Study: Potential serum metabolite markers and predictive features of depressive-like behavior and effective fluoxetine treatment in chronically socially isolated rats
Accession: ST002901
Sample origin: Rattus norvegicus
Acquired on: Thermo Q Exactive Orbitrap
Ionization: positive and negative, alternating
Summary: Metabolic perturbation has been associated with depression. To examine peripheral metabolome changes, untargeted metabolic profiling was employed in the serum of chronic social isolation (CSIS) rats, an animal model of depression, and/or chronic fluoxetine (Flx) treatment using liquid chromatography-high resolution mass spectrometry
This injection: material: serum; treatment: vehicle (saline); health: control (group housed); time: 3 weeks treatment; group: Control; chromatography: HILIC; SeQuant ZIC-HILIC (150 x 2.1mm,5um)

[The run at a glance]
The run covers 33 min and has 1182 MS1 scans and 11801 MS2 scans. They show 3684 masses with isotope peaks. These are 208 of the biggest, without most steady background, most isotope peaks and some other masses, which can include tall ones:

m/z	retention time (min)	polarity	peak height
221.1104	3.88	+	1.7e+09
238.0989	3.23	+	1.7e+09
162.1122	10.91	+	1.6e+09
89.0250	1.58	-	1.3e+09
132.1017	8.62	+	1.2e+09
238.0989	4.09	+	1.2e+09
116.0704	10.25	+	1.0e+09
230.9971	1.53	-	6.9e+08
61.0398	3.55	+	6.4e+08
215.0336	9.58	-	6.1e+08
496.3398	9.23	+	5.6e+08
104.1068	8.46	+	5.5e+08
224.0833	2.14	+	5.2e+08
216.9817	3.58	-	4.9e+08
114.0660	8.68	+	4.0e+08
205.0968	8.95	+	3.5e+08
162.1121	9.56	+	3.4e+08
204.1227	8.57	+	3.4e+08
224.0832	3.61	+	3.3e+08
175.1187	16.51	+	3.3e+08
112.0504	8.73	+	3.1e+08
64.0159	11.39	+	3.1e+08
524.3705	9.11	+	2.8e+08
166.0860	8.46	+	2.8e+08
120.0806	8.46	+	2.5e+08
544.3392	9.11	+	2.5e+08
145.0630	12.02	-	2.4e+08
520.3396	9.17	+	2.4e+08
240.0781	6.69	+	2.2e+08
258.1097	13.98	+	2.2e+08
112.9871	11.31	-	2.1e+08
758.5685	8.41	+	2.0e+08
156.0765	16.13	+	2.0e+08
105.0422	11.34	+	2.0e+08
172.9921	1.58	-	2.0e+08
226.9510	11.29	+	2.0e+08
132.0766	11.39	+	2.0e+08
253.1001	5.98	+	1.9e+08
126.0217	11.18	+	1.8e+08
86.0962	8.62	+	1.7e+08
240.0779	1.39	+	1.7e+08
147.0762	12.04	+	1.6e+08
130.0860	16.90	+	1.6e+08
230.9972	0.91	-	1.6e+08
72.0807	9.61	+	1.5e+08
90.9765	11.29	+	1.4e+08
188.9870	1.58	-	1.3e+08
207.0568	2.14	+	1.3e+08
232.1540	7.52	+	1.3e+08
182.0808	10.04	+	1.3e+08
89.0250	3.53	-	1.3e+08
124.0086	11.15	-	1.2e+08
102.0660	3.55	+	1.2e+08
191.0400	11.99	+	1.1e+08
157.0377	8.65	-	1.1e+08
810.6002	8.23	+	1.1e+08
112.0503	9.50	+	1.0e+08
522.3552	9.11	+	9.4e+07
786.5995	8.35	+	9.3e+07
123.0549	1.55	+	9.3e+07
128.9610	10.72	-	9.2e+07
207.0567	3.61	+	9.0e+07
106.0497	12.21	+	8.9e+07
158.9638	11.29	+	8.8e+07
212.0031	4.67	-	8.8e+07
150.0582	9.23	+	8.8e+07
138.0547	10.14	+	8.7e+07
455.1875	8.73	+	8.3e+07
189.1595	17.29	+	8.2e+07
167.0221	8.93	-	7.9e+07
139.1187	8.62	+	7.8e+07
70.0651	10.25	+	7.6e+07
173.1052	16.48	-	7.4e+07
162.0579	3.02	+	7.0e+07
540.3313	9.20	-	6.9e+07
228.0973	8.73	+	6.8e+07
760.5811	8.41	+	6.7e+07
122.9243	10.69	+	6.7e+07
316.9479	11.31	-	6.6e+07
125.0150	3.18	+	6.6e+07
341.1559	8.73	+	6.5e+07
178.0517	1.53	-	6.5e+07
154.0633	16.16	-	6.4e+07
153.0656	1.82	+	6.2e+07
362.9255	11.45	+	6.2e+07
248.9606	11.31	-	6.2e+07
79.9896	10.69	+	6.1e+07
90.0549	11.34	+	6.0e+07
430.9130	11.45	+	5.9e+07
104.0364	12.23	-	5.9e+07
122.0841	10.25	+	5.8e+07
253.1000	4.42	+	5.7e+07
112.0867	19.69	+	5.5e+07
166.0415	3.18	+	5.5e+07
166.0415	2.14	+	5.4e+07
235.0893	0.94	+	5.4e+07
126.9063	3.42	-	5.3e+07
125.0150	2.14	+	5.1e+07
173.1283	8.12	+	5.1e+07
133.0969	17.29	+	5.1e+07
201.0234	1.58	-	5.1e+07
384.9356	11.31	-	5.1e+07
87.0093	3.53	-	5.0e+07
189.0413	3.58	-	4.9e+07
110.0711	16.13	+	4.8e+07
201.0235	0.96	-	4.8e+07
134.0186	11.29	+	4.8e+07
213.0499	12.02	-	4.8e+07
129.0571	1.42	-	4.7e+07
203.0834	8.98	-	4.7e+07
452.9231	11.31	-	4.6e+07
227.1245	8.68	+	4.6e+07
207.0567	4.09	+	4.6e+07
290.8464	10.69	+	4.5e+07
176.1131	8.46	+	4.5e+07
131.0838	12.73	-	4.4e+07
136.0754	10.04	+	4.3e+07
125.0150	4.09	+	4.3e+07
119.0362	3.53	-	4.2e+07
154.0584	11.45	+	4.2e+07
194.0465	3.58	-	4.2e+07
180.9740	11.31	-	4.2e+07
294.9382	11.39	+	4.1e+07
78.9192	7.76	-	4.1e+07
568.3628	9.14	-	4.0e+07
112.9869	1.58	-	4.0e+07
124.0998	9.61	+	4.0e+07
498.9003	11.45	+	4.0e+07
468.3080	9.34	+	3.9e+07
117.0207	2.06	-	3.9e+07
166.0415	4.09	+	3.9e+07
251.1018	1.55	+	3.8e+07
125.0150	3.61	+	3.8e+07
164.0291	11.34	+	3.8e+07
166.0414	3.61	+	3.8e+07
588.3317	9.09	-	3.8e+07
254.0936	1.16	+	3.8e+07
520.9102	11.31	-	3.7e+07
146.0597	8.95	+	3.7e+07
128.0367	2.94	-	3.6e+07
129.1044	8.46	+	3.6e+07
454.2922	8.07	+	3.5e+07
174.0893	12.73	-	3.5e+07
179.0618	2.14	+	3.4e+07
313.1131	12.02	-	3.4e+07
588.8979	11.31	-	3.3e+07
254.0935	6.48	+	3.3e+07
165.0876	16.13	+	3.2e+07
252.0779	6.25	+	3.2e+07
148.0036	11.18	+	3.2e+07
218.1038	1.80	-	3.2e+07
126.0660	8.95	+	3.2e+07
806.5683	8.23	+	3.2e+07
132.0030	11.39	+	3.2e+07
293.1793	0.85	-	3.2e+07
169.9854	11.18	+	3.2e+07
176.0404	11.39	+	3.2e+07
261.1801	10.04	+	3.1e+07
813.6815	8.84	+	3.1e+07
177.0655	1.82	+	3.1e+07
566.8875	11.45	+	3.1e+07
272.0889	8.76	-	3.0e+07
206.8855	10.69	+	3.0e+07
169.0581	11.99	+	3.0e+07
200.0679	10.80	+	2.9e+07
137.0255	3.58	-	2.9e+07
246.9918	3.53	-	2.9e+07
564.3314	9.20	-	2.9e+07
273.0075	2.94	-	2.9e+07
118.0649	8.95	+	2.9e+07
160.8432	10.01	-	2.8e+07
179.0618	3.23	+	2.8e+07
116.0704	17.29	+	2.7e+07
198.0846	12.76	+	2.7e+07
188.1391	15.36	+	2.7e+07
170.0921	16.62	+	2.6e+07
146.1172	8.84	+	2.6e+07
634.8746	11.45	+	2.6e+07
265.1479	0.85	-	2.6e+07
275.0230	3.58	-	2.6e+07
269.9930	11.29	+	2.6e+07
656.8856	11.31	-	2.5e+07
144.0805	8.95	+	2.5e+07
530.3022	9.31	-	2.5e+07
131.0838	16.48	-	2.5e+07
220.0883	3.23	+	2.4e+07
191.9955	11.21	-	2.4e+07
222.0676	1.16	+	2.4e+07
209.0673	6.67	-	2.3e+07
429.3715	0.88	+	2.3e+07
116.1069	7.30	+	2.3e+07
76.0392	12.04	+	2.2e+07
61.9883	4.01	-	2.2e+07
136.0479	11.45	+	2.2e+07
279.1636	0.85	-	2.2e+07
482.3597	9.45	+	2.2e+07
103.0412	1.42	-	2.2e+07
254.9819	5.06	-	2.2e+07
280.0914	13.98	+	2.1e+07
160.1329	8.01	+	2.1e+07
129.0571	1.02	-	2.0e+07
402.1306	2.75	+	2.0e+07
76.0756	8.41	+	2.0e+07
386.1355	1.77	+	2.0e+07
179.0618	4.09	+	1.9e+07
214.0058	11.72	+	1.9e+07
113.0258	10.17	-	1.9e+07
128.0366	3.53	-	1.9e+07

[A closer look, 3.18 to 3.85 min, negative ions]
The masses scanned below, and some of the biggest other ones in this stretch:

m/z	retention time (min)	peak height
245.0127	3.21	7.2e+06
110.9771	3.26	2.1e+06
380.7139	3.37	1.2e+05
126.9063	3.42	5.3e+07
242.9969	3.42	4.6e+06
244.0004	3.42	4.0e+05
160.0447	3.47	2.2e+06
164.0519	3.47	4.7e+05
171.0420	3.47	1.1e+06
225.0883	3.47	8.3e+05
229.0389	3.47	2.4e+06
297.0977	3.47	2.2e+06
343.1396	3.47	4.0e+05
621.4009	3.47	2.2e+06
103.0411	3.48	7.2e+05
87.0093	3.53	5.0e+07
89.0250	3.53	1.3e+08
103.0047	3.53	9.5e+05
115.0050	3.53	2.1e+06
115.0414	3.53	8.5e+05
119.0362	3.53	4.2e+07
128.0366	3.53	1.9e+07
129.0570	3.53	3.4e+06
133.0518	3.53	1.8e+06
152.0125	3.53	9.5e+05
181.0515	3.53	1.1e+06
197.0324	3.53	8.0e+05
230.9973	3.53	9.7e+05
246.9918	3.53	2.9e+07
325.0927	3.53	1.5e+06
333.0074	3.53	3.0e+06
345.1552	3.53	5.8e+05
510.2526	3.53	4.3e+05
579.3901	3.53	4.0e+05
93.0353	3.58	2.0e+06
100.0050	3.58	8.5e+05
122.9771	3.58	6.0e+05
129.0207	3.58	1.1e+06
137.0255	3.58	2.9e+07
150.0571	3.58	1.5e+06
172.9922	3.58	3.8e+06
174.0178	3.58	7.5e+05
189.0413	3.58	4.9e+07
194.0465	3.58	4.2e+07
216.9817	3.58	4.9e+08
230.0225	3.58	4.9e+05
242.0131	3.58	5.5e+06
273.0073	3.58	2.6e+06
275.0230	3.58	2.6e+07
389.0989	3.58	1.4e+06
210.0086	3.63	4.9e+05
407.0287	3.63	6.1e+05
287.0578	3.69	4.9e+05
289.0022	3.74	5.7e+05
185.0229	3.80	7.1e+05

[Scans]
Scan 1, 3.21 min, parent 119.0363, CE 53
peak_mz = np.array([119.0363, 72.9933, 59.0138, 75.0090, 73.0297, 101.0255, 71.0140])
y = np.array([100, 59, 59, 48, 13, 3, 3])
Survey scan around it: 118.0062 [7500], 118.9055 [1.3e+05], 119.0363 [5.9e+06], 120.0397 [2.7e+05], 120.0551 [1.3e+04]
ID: Possibly a dimer of the ion at 59.0138.

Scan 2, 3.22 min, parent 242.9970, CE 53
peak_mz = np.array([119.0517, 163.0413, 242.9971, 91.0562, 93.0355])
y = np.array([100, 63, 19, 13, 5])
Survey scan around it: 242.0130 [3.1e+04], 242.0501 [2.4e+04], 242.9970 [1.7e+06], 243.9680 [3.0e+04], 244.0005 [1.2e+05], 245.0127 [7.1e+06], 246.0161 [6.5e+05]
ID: Likely formula C9H8O6S ([M-H]-, ion C9H7O6S-).

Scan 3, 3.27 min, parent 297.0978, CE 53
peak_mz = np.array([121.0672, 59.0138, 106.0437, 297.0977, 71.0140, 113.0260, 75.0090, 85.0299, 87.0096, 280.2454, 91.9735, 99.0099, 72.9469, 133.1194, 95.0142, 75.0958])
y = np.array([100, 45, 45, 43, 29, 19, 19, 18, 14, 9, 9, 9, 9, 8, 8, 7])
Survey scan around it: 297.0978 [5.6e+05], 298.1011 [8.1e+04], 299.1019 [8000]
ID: Likely formula C14H18O7 ([M-H]-, ion C14H17O7-). Estimated probability 0.96.
Ranked candidates for C14H18O7 [M-H]-:
4-ethylphenol glucuronide, CCc1ccc(OC2OC(C(=O)O)C(O)C(O)C2O)cc1 (17%)
6-(3-ethylphenoxy)-3,4,5-trihydroxyoxane-2-carboxylic acid, CCc1cccc(OC2OC(C(=O)O)C(O)C(O)C2O)c1 (5%)
CCc1ccccc1OC1OC(C(=O)O)C(O)C(O)C1O (in silico) (3%)
not listed (75%)
Peaks:
59.0138 = C2H3O2-
71.0140 = C3H3O2-
75.0090 = C2H3O3-
85.0299 = C4H5O2-
87.0096 = C3H3O3-
95.0142 = C5H3O2-
99.0099 = C4H3O3- loss of C10H14O4
106.0437 = C7H6O-•
121.0672 = C8H9O- loss of C6H8O6
297.0977 = C14H17O7- (precursor)

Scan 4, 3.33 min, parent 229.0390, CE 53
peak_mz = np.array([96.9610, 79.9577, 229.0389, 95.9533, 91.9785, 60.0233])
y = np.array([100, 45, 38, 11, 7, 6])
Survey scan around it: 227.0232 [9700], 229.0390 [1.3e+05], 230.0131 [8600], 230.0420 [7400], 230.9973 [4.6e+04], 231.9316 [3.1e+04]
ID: Probably not a sample metabolite as such: calcium adduct ion, CaC8H13O5-. Estimated probability 0.87.

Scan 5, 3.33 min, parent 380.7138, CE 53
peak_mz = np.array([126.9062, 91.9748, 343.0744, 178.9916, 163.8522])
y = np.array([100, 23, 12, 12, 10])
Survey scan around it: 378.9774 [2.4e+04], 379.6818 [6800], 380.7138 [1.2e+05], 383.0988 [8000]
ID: Reads as inorganic or metal-containing ion. Estimated probability 0.65.

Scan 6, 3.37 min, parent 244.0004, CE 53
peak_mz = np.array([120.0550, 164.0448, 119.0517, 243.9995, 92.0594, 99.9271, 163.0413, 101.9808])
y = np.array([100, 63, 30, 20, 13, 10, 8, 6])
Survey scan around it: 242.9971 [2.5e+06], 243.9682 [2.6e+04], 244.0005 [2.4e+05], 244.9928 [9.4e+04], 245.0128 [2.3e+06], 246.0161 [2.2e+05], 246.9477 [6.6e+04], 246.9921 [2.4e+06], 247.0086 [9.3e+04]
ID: Tentative composition C9H7O6S-. The selected precursor is its M+1 isotope peak.

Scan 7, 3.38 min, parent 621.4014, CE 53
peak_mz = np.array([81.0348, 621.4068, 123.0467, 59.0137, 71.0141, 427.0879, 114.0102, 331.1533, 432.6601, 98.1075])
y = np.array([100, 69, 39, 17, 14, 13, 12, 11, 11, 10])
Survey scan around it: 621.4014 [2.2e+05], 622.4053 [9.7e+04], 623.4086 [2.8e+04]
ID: Unassigned.

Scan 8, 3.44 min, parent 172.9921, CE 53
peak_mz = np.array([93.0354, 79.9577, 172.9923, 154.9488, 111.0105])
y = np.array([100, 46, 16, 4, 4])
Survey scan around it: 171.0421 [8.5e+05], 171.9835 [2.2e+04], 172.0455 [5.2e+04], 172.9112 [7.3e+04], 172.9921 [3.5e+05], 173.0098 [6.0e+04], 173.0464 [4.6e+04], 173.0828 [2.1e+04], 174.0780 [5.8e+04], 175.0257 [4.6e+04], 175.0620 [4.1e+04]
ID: Phenylsulfate, O=S(=O)(O)Oc1ccccc1; C6H6O4S, [M-H]-. No standard was run. Estimated probability 0.91.
Ranked candidates for C6H6O4S [M-H]-:
Phenylsulfate, O=S(=O)(O)Oc1ccccc1 (91%)
not listed (9%)
Peaks:
93.0354 = C6H5O- loss of SO3
172.9923 = C6H5O4S- (precursor)

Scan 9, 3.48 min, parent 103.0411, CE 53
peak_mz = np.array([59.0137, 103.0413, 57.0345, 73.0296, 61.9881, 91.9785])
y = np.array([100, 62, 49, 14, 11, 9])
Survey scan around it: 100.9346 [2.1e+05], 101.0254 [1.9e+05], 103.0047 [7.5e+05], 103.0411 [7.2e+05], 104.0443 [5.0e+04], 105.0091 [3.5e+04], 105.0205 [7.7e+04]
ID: No confident match or formula. The spectrum may be mixed.

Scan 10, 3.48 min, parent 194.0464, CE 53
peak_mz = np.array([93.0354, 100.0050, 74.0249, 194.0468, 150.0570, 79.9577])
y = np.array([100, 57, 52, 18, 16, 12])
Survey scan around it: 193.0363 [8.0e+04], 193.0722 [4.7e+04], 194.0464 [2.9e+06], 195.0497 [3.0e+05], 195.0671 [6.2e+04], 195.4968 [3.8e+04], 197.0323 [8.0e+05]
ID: Putatively 4-Hydroxyhippuric acid (C9H9NO4, [M-H]-): O=C(O)CNC(=O)c1ccc(O)cc1. Class: Benzenoids / Benzene and substituted derivatives.
Peaks:
74.0249 = C2H4NO2- glycinate
93.0354 = C6H5O- loss of C3H3NO3
100.0050 = C3H2NO3- loss of C6H6O
150.0570 = C8H8NO2- loss of CO2
194.0468 = C9H8NO4- (precursor)

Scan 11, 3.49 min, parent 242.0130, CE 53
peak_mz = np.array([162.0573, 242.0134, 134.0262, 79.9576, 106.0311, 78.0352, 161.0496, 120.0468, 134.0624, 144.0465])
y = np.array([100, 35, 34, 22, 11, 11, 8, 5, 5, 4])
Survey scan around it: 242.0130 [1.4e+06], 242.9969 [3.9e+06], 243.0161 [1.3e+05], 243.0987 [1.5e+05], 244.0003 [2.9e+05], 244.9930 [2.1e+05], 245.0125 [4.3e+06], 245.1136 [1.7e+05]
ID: Likely formula C9H9NO5S ([M-H]-, ion C9H8NO5S-). Estimated probability 0.82. Likely class: Organic sulfuric acids and derivatives.
Ranked candidates for C9H9NO5S [M-H]-:
C=CC(=O)Nc1ccc(OS(=O)(=O)O)cc1 (in silico) (15%)
O=C1CCc2cc(OS(=O)(=O)O)ccc2N1 (in silico) (5%)
not listed (80%)
Peaks:
78.0352 = C5H4N- loss of C4H4O5S
106.0311 = C6H4NO- loss of C3H4O4S
120.0468 = C7H6NO- loss of C2H2O4S
134.0624 = C8H8NO- loss of CO4S
162.0573 = C9H8NO2- loss of SO3
242.0134 = C9H8NO5S- (precursor)

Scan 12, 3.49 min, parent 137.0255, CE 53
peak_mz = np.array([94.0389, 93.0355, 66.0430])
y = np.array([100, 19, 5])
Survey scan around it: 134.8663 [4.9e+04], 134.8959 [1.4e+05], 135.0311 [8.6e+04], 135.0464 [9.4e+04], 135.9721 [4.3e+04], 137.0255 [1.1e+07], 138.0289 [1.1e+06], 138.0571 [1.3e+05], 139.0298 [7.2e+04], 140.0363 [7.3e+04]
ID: Precursor loses CO2 to 93.0355.

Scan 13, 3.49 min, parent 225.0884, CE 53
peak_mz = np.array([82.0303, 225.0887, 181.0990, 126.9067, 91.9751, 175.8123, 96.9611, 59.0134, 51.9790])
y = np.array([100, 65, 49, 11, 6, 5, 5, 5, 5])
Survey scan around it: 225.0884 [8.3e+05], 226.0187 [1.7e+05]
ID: Likely formula C10H14N2O4 ([M-H]-, ion C10H13N2O4-). Estimated probability 0.93. Likely class: Carboxylic acids and derivatives.
Ranked candidates for C10H14N2O4 [M-H]-:
PyroGlu-Pro, O=C1CCC(C(=O)N2CCCC2C(=O)O)N1 (45%)
O=C(O)C1CCC(=O)N1C(=O)C1CCCN1 (9%)
CC1NC(C(=O)N2CCCC2C(=O)O)=CO1 (5%)
Cc1ocnc1C(=O)NC(C(=O)O)C(C)C (4%)
Cc1coc(C(=O)NC(C(=O)O)C(C)C)n1 (4%)
not listed (33%)
Peaks:
59.0134 = C2H3O2- loss of C8H10N2O2
82.0303 = C4H4NO- loss of C6H9NO3
181.0990 = C9H13N2O2- loss of CO2
225.0887 = C10H13N2O4- (precursor)

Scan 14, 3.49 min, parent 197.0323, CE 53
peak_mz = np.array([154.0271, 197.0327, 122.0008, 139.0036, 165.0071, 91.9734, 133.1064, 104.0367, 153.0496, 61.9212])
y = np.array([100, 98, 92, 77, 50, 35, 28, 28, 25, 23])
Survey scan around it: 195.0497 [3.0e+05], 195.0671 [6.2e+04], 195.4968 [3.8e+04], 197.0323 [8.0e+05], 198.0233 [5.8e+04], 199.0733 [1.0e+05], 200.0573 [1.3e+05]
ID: Precursor loses CH4O to 165.0071, HNCO to 154.0271, C2H5NO2 to 122.0008.

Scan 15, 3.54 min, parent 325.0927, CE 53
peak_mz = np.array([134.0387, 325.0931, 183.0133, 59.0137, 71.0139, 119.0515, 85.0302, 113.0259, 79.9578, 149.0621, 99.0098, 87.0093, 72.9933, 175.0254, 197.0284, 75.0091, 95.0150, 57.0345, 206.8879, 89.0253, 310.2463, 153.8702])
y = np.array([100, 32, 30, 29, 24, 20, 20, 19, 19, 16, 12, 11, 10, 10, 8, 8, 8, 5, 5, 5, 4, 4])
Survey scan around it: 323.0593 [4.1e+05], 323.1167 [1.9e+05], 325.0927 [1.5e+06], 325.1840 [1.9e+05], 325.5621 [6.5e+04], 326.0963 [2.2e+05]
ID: Likely formula C15H18O8 ([M-H]-, ion C15H17O8-). Estimated probability 0.75.
Ranked candidates for C15H18O8 [M-H]-:
4-vinylguaiacol glucuronide, C=Cc1ccc(OC2OC(C(=O)O)C(O)C(O)C2O)c(OC)c1 (15%)
O=C(O)C1OC(OCC=Cc2ccccc2O)C(O)C(O)C1O (3%)
not listed (82%)
Peaks:
57.0345 = C3H5O-
59.0137 = C2H3O2-
71.0139 = C3H3O2-
72.9933 = C2HO3-
75.0091 = C2H3O3-
85.0302 = C4H5O2-
87.0093 = C3H3O3-
89.0253 = C3H5O3-
95.0150 = C5H3O2-
99.0098 = C4H3O3-
119.0515 = C8H7O-
134.0387 = C8H6O2-•
149.0621 = C9H9O2- loss of C6H8O6
175.0254 = C6H7O6- loss of C9H10O2
325.0931 = C15H17O8- (precursor)

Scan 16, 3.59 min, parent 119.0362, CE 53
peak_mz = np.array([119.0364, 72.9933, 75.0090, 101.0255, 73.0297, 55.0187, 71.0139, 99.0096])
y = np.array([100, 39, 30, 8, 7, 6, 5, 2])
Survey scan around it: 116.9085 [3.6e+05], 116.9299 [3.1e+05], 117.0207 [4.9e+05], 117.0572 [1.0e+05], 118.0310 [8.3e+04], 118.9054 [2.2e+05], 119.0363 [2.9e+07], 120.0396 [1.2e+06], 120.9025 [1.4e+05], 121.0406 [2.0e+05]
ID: Precursor loses H2O to 101.0255.

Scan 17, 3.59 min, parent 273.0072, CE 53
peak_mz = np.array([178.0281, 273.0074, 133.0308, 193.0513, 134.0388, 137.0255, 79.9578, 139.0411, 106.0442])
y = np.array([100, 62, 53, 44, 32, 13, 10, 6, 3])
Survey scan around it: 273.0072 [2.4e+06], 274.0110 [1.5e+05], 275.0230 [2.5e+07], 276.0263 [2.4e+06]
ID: Tentatively ferulic acid 4-sulfate, COc1cc(C=CC(=O)O)ccc1OS(=O)(=O)O (C10H10O7S, [M-H]-). Estimated probability 0.55. Likely class: Cinnamic acids and derivatives.
Ranked candidates for C10H10O7S [M-H]-:
ferulic acid 4-sulfate, COc1cc(C=CC(=O)O)ccc1OS(=O)(=O)O (55%)
Isoferulic acid 3-sulfate, COc1ccc(C=CC(=O)O)cc1OS(=O)(=O)O (9%)
not listed (36%)
Peaks:
133.0308 = C8H5O2- loss of C2H4O5S
134.0388 = C8H6O2-•
137.0255 = C7H5O3- loss of C3H4O4S
139.0411 = C7H7O3- loss of C3H2O4S
178.0281 = C9H6O4-•
193.0513 = C10H9O4- loss of SO3
273.0074 = C10H9O7S- (precursor)

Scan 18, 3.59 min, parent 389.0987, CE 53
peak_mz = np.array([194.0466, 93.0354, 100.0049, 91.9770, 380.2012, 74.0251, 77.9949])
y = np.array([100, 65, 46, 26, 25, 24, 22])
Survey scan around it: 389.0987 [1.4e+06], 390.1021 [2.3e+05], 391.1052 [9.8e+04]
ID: Comes out with scan 10, and together they fit one molecule, C9H9NO4, as [M-H]- there and [2M-H]- here. So this ion is probably C18H17N2O8-.
Peaks:
74.0251 = C2H4NO2-
93.0354 = C6H5O-
100.0049 = C3H2NO3-
194.0466 = C9H8NO4- loss of C9H9NO4

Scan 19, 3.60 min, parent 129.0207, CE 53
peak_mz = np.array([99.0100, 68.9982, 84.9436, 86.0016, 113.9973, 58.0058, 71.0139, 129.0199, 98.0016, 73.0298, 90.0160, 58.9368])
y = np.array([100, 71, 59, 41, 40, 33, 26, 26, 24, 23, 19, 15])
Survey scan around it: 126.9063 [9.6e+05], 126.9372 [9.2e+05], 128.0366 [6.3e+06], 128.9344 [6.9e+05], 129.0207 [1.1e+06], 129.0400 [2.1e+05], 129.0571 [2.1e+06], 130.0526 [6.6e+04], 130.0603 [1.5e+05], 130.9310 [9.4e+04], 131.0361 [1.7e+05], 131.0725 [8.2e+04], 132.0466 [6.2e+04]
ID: Precursor loses CH2O to 99.0100. The spectrum may be mixed.

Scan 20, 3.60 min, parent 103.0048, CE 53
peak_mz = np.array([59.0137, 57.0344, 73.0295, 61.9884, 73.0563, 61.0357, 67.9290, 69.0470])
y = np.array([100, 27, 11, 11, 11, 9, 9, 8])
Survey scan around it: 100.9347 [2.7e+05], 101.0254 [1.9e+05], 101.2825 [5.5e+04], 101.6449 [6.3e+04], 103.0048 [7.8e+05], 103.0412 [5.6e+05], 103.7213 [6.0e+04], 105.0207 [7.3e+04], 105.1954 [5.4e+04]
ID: Unknown.

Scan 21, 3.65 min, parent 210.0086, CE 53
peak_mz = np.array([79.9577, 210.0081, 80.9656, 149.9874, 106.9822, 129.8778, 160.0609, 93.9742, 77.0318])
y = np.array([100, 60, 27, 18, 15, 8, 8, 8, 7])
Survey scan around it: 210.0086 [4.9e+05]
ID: Reads as inorganic or metal-containing ion. Estimated probability 0.80.

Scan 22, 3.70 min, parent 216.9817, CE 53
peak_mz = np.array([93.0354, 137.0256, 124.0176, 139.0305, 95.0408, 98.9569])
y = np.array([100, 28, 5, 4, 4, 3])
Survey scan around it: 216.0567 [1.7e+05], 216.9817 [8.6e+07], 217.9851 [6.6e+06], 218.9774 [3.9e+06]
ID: Tentative composition C7H5O6S-. Estimated probability 0.80. Likely class: Organic sulfuric acids and derivatives.
Ranked candidates for C7H6O6S [M-H]-:
4-Hydroxybenzoic acid sulfate, O=C(O)c1ccc(OS(=O)(=O)O)cc1 (11%)
3-Hydroxybenzoic acid sulfate, O=C(O)c1cccc(OS(=O)(=O)O)c1 (10%)
not listed (79%)
Peaks:
93.0354 = C6H5O- loss of CO5S
137.0256 = C7H5O3- loss of SO3

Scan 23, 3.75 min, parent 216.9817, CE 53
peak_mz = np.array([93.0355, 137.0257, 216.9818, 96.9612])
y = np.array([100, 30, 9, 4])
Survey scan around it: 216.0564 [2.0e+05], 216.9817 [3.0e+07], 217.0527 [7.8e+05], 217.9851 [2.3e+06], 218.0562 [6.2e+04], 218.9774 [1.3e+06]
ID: Tentative composition C7H5O6S-. Estimated probability 0.80. Likely class: Organic sulfuric acids and derivatives.
Ranked candidates for C7H6O6S [M-H]-:
4-Hydroxybenzoic acid sulfate, O=C(O)c1ccc(OS(=O)(=O)O)cc1 (11%)
3-Hydroxybenzoic acid sulfate, O=C(O)c1cccc(OS(=O)(=O)O)c1 (10%)
not listed (79%)
Peaks:
93.0355 = C6H5O- loss of CO5S
96.9612 = HO4S- loss of C7H4O2
137.0257 = C7H5O3- loss of SO3
216.9818 = C7H5O6S- (precursor)

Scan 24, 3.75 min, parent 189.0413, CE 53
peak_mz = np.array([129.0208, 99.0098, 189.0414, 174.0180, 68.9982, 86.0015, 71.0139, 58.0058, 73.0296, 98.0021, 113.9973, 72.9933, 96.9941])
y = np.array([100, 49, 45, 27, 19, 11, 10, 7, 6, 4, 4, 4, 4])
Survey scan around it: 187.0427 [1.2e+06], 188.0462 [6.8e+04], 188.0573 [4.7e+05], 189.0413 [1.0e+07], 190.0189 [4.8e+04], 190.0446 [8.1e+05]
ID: Ion formula C7H9O6-; adduct and structure open. Estimated probability 0.91.
Peaks:
68.9982 = C3HO2- loss of C4H8O4
71.0139 = C3H3O2- loss of C4H6O4
72.9933 = C2HO3- loss of C5H8O3
73.0296 = C3H5O2- loss of C4H4O4
99.0098 = C4H3O3- loss of C3H6O3
174.0180 = C6H6O6-•
189.0414 = C7H9O6- (precursor)

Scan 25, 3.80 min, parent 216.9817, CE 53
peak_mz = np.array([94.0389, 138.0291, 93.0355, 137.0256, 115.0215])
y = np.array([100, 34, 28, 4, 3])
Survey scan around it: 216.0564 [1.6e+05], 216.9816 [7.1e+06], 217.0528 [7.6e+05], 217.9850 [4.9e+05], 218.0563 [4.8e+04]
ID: Tentative composition C7H5O6S-. Much of the strong signal is not assigned to this ion.

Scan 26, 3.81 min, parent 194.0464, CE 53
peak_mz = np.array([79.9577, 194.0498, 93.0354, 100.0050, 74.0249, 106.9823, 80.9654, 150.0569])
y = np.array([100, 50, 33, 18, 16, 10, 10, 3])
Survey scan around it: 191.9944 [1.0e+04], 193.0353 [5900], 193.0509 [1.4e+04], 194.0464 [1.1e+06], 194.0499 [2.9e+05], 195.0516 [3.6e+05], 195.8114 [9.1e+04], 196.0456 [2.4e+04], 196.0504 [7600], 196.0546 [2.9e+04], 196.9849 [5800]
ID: Unassigned.

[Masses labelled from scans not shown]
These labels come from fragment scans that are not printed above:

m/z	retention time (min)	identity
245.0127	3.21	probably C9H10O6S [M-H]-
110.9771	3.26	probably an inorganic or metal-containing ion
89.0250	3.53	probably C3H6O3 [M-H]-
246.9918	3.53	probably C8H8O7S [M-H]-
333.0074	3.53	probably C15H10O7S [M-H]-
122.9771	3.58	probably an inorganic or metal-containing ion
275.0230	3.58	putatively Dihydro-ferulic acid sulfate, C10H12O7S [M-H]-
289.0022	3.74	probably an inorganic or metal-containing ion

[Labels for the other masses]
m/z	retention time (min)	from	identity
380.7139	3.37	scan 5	probably an inorganic or metal-containing ion
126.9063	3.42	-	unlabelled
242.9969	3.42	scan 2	probably C9H8O6S [M-H]-
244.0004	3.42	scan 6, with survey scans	probably an isotope peak of 242.9969
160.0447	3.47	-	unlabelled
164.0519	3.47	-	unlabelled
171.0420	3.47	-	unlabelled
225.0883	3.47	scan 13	probably C10H14N2O4 [M-H]-
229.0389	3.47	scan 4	probably a calcium adduct ion
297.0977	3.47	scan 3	probably C14H18O7 [M-H]-
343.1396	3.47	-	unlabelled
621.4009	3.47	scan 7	unlabelled
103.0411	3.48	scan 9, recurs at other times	unlabelled (perhaps background, or a peak's tail)
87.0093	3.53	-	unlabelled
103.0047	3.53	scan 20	unlabelled
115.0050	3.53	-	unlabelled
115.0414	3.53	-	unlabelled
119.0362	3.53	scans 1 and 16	unlabelled
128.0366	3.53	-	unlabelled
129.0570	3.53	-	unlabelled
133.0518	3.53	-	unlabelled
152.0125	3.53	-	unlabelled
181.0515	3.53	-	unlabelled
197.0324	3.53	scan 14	unlabelled
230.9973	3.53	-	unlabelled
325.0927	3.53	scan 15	probably C15H18O8 [M-H]-
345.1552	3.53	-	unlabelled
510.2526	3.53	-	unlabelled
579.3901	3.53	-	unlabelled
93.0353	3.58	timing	probably an in-source fragment of the molecule that gives 194.0465 (putatively 4-Hydroxyhippuric acid)
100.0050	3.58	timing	probably an in-source fragment of the molecule that gives 194.0465 (putatively 4-Hydroxyhippuric acid)
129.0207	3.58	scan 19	unlabelled
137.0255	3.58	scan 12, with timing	probably an in-source fragment of the molecule that gives 216.9817 (tentatively C7H5O6S-)
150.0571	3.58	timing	probably an in-source fragment of the molecule that gives 194.0465 (putatively 4-Hydroxyhippuric acid)
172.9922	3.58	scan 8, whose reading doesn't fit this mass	unlabelled
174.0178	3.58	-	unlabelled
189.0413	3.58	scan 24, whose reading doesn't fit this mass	unlabelled
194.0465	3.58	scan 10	putatively 4-Hydroxyhippuric acid, C9H9NO4 [M-H]-
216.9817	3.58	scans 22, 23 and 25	tentatively C7H5O6S-
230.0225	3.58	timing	probably [M+Cl]- of the molecule that gives 194.0465 (putatively 4-Hydroxyhippuric acid)
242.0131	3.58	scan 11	probably C9H9NO5S [M-H]-
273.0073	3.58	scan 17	tentatively ferulic acid 4-sulfate, C10H10O7S [M-H]-
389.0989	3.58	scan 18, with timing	probably [2M-H]- of the molecule that gives 194.0465 (putatively 4-Hydroxyhippuric acid)
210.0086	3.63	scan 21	probably an inorganic or metal-containing ion
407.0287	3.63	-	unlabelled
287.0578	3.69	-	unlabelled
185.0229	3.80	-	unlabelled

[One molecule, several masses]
- At 3.58 min, 6 masses probably come from one molecule, putatively 4-Hydroxyhippuric acid (C9H9NO4): 194.0465 [M-H]-, 230.0225 [M+Cl]-, 389.0989 [2M-H]-, 93.0353 fragment, 100.0050 fragment and 150.0571 fragment.